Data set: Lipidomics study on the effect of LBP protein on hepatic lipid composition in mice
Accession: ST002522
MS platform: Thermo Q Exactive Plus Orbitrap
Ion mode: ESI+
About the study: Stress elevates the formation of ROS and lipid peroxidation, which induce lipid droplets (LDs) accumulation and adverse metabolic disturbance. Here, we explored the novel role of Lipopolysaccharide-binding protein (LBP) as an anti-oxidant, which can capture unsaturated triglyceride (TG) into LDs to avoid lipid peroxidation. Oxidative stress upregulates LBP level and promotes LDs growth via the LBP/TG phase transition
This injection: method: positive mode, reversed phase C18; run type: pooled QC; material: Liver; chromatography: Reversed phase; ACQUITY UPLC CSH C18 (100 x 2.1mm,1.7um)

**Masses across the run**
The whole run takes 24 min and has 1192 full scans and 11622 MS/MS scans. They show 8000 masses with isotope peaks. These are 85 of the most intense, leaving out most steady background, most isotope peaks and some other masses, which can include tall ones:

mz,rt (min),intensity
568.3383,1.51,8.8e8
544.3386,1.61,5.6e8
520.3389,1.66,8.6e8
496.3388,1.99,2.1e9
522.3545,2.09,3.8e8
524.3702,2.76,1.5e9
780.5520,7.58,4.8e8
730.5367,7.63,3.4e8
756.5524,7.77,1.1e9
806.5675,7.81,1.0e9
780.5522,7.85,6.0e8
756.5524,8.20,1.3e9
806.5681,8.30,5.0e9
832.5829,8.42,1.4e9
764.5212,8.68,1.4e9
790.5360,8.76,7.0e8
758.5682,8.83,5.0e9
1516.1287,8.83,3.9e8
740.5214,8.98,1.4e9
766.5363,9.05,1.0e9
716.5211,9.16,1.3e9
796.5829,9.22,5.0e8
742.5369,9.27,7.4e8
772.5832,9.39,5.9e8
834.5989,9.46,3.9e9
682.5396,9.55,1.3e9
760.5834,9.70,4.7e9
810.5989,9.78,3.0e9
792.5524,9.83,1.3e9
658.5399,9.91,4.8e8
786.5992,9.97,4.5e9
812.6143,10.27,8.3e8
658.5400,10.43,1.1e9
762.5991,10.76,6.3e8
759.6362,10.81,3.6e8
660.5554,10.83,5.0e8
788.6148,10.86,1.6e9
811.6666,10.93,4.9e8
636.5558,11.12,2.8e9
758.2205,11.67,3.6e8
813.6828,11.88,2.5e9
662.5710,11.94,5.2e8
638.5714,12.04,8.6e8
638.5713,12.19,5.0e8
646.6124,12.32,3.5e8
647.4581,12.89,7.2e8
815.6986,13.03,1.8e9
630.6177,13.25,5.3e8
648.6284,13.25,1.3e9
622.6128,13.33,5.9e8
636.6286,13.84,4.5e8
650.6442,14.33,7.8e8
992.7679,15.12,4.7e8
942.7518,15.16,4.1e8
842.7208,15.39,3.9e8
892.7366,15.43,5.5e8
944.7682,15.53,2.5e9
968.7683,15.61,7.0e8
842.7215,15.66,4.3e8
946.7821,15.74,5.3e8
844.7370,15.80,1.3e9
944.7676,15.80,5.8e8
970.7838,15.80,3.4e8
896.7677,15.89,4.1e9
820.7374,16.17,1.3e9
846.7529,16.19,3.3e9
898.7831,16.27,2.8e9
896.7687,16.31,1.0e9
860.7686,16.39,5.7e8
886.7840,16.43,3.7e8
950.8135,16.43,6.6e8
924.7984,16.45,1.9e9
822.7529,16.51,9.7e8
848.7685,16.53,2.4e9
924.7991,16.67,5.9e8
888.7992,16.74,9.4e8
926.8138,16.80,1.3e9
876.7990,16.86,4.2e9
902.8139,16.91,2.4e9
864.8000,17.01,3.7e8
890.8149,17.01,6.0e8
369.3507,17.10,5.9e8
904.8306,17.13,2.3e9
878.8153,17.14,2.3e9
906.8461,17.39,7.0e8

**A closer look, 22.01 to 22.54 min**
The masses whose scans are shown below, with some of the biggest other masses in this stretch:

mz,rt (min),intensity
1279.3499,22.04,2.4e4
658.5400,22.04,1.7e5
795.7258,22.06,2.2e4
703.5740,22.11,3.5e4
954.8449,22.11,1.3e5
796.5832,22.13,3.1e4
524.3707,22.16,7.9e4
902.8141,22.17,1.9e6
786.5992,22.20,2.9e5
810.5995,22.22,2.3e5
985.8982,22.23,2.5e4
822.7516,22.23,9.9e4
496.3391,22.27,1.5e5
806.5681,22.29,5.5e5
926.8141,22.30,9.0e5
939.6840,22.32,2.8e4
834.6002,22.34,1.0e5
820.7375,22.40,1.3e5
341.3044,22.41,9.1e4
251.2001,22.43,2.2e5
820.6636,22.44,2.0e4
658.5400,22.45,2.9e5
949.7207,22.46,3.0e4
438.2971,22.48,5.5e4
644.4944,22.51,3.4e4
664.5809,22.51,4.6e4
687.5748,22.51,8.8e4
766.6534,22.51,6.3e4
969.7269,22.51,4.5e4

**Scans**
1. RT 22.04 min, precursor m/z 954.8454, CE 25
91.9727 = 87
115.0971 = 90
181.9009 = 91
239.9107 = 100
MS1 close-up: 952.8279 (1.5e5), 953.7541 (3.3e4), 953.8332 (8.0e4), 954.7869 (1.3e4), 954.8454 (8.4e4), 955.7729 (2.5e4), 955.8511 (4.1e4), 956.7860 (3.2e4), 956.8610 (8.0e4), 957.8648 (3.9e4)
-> Best ion formula, uncertain: C61H112NO6+.

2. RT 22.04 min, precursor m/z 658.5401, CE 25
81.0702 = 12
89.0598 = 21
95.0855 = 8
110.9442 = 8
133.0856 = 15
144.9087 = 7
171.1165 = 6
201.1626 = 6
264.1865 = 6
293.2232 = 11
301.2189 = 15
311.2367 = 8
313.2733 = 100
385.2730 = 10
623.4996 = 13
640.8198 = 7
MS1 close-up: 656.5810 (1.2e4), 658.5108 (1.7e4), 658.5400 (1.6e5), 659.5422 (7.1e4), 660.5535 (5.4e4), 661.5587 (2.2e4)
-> Ion C41H72NO5+, likely [M+NH4]+ of C41H68O5; structure open.
Assigned peaks: 385.2730: C25H37O3+ | 313.2733: C19H37O3+ | 311.2367: C22H31O+ | 171.1165: C13H15+ | 95.0855: C7H11+ | 81.0702: C6H9+

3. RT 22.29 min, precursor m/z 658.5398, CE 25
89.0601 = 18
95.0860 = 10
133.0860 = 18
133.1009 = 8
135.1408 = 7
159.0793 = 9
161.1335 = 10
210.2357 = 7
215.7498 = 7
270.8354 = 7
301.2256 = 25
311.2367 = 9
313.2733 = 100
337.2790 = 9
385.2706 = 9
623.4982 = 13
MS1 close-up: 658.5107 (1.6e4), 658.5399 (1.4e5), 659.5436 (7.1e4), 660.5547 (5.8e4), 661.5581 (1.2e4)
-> Composition C41H72NO5+; not identified further.
Assigned peaks: 313.2733: C19H37O3+ | 311.2367: C22H31O+ | 161.1335: C12H17+ | 133.1009: C10H13+ | 95.0860: C7H11+

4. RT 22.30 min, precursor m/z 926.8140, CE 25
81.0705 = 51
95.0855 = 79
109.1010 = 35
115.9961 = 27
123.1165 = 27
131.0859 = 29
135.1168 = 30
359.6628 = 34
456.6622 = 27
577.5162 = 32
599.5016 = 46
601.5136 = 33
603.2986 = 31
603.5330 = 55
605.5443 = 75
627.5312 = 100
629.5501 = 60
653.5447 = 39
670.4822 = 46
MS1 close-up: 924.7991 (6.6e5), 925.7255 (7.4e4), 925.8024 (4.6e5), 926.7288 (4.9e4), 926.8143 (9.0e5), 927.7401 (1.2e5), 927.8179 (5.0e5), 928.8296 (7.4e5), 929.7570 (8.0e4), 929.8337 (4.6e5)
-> Level 3: TG 56:5 | C59H104O6 | [M+NH4]+.
Assigned peaks: 629.5501: C41H73O4+ | 135.1168: C10H15+ | 131.0859: C10H11+ | 123.1165: C9H15+ | 109.1010: C8H13+ | 95.0855: C7H11+ | 81.0705: C6H9+

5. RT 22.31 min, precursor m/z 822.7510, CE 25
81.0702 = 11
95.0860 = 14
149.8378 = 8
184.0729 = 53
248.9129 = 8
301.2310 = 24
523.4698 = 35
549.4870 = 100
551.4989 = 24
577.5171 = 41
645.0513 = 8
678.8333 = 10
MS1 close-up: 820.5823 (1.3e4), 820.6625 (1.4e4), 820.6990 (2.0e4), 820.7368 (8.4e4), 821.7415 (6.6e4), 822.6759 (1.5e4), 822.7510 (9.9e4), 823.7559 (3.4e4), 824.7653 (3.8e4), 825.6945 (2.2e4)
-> [M+NH4]+ of TG 48:1, C51H96O6 (rule-based lipid annotation).
Assigned peaks: 549.4870: C35H65O4+ | 95.0860: C7H11+ | 81.0702: C6H9+

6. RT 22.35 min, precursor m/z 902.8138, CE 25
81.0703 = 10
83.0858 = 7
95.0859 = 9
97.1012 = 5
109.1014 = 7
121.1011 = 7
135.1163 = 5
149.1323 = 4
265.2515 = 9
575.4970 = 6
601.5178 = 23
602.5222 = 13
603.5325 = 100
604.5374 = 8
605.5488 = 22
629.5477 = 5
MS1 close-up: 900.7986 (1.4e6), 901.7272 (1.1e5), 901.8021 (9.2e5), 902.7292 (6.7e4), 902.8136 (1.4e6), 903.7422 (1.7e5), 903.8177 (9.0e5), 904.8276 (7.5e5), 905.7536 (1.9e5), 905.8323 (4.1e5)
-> Lipid: TG 54:3 (C57H104O6, [M+NH4]+).
Assigned peaks: 605.5488: C39H73O4+ | 601.5178: C39H69O4+ | 149.1323: C11H17+ | 135.1163: C10H15+ | 121.1011: C9H13+ | 109.1014: C8H13+ | 97.1012: C7H13+ | 95.0859: C7H11+ | 83.0858: C6H11+ | 81.0703: C6H9+

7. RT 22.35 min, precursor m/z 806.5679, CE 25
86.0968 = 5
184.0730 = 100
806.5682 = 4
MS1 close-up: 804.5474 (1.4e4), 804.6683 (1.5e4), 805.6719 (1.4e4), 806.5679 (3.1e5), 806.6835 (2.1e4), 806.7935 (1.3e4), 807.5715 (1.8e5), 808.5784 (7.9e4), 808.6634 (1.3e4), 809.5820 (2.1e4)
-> Lipid PC 38:6 (C46H80NO8P, [M+H]+); chains and positions are not fixed.
Assigned peaks: 806.5682: C46H81NO8P+ (precursor) | 184.0730: C5H15NO4P+ | 86.0968: C5H12N+

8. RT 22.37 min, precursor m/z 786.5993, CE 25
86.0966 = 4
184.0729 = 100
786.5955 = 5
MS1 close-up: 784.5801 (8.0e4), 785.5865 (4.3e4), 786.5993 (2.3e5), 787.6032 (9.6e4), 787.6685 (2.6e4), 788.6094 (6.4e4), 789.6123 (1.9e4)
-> Composition C44H85NO8P+; not identified further.
Assigned peaks: 786.5955: C44H85NO8P+ (precursor) | 184.0729: C5H15NO4P+ | 86.0966: C5H12N+

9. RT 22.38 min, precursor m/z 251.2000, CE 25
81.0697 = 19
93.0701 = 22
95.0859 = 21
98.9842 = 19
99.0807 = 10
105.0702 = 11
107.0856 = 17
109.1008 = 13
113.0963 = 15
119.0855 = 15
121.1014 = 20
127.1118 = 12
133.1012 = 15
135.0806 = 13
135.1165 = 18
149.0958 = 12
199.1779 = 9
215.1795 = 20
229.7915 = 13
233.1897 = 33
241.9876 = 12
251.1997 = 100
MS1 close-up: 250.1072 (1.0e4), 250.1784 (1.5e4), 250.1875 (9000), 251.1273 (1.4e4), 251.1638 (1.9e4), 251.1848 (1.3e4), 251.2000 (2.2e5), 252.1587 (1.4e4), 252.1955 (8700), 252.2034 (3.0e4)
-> Composition C16H27O2+; not identified further.
Assigned peaks: 251.1997: C16H27O2+ (precursor) | 233.1897: C16H25O+ (loss of H2O) | 215.1795: C16H23+ (loss of 2 H2O) | 149.0958: C10H13O+ | 135.1165: C10H15+ | 135.0806: C9H11O+ | 133.1012: C10H13+ | 127.1118: C8H15O+ | 121.1014: C9H13+ | 119.0855: C9H11+ | 113.0963: C7H13O+ | 109.1008: C8H13+ | 107.0856: C8H11+ | 105.0702: C8H9+ | 99.0807: C6H11O+ | 95.0859: C7H11+ | 93.0701: C7H9+ | 81.0697: C6H9+

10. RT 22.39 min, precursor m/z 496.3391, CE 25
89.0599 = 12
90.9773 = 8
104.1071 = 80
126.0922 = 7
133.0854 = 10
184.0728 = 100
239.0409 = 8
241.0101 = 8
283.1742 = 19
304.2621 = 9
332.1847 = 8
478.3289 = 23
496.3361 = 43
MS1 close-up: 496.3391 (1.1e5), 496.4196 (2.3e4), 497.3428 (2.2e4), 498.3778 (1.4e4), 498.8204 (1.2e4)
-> Lipid: LPC 16:0 (C24H50NO7P, [M+H]+). The spectrum gives chain length, not branching or attachment site.
Assigned peaks: 496.3361: C24H51NO7P+ (precursor) | 478.3289: C24H49NO6P+ (loss of H2O) | 332.1847: C12H31NO7P+ | 184.0728: C5H15NO4P+ | 126.0922: C7H12NO+ | 104.1071: C5H14NO+

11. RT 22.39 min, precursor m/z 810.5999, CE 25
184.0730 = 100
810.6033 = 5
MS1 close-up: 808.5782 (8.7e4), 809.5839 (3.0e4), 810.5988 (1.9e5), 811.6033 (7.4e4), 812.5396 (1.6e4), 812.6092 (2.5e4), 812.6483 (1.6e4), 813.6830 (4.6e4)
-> Level 3: PC 38:4 | C46H84NO8P | [M+H]+.
Assigned peaks: 810.6033: C46H85NO8P+ (precursor) | 184.0730: C5H15NO4P+

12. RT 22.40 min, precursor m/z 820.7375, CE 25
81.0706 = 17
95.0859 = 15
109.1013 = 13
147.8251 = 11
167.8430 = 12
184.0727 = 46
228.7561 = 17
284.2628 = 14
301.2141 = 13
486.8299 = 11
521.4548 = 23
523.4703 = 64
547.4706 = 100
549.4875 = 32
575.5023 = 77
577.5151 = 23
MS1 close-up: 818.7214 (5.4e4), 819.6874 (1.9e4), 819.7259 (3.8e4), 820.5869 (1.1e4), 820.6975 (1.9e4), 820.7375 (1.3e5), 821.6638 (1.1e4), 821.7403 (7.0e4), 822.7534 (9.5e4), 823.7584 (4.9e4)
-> Lipid: TG 48:2 (C51H94O6, [M+NH4]+).
Assigned peaks: 575.5023: C37H67O4+ | 549.4875: C35H65O4+ | 547.4706: C35H63O4+ | 109.1013: C8H13+ | 95.0859: C7H11+ | 81.0706: C6H9+

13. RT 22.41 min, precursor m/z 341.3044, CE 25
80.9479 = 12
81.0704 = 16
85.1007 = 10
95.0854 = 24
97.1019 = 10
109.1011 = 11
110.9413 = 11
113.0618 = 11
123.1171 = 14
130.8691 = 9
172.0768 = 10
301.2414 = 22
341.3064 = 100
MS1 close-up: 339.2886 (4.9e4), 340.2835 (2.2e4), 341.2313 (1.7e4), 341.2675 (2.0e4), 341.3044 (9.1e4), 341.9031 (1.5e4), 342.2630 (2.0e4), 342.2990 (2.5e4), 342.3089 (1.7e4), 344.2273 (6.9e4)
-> Composition C21H41O3+; not identified further. May be an in-source fragment.
Assigned peaks: 341.3064: C21H41O3+ (precursor) | 123.1171: C9H15+ | 109.1011: C8H13+ | 97.1019: C7H13+ | 95.0854: C7H11+ | 85.1007: C6H13+ | 81.0704: C6H9+

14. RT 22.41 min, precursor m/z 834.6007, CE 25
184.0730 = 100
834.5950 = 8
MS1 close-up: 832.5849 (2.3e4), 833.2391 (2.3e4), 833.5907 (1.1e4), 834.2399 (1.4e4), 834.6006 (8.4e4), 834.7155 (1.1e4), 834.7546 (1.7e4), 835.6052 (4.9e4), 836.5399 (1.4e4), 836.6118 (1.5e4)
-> phosphatidylcholine; PC 40:6; C48H84NO8P; [M+H]+.
Assigned peaks: 834.5950: C48H85NO8P+ (precursor) | 184.0730: C5H15NO4P+

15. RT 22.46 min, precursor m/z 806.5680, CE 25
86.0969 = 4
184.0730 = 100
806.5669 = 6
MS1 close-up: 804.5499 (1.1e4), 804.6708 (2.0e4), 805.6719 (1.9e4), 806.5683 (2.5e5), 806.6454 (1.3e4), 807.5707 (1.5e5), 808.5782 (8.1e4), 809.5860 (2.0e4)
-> Lipid PC 38:6 (C46H80NO8P, [M+H]+); chains and positions are not fixed.
Assigned peaks: 806.5669: C46H81NO8P+ (precursor) | 184.0730: C5H15NO4P+ | 86.0969: C5H12N+

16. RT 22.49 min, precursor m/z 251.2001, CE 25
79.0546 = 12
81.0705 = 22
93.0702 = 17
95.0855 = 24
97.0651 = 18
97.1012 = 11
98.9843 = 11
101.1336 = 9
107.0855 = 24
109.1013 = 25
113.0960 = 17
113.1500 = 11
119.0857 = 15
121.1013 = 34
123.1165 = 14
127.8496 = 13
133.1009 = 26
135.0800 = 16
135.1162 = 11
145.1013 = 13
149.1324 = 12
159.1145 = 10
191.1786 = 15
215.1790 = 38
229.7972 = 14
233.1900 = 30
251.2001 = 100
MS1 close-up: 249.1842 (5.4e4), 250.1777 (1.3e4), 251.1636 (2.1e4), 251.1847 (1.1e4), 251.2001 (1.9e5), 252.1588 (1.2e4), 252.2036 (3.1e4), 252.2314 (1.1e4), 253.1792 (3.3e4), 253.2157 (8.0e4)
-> Composition C16H27O2+; not identified further.
Assigned peaks: 251.2001: C16H27O2+ (precursor) | 233.1900: C16H25O+ (loss of H2O) | 215.1790: C16H23+ (loss of 2 H2O) | 149.1324: C11H17+ | 135.1162: C10H15+ | 135.0800: C9H11O+ | 133.1009: C10H13+ | 123.1165: C9H15+ | 121.1013: C9H13+ | 119.0857: C9H11+ | 113.0960: C7H13O+ | 109.1013: C8H13+ | 107.0855: C8H11+ | 101.1336: C7H17+ | 97.1012: C7H13+ | 97.0651: C6H9O+ | 95.0855: C7H11+ | 93.0702: C7H9+ | 81.0705: C6H9+ | 79.0546: C6H7+

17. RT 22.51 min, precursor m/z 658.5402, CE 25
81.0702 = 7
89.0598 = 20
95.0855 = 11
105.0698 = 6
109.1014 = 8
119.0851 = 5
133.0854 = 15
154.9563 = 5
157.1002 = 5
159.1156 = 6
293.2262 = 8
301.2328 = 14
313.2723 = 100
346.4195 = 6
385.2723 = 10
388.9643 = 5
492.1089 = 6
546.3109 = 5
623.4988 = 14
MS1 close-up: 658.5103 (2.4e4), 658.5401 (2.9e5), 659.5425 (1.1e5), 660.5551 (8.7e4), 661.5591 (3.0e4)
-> Composition C41H72NO5+; not identified further. A better scan would help confirm this.

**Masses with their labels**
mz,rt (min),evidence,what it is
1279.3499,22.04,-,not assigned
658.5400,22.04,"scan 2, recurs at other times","probably C41H68O5 [M+NH4]+ (perhaps background, or a peak's tail)"
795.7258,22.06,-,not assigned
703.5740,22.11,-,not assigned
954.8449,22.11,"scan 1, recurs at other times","tentatively C61H112NO6+ (perhaps background, or a peak's tail)"
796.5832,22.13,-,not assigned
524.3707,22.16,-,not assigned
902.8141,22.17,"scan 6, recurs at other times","TG 54:3, C57H104O6 [M+NH4]+ (perhaps background, or a peak's tail)"
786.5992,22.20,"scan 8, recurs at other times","C44H85NO8P+ (perhaps background, or a peak's tail)"
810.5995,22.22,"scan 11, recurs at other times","PC 38:4, C46H84NO8P [M+H]+ (perhaps background, or a peak's tail)"
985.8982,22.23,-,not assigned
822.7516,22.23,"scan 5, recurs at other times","TG 48:1, C51H96O6 [M+NH4]+ (perhaps background, or a peak's tail)"
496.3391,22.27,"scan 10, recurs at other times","LPC 16:0, C24H50NO7P [M+H]+ (perhaps background, or a peak's tail)"
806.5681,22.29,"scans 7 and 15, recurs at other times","PC 38:6, C46H80NO8P [M+H]+ (perhaps background, or a peak's tail)"
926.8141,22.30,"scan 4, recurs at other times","TG 56:5, C59H104O6 [M+NH4]+ (perhaps background, or a peak's tail)"
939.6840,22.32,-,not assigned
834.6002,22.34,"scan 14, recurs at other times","PC 40:6, C48H84NO8P [M+H]+ (perhaps background, or a peak's tail)"
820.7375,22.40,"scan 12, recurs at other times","TG 48:2, C51H94O6 [M+NH4]+ (perhaps background, or a peak's tail)"
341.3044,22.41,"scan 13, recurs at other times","C21H41O3+ (perhaps background, or a peak's tail)"
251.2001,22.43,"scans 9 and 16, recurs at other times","C16H27O2+ (perhaps background, or a peak's tail)"
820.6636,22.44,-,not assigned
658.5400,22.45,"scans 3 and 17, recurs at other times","C41H72NO5+ (perhaps background, or a peak's tail)"
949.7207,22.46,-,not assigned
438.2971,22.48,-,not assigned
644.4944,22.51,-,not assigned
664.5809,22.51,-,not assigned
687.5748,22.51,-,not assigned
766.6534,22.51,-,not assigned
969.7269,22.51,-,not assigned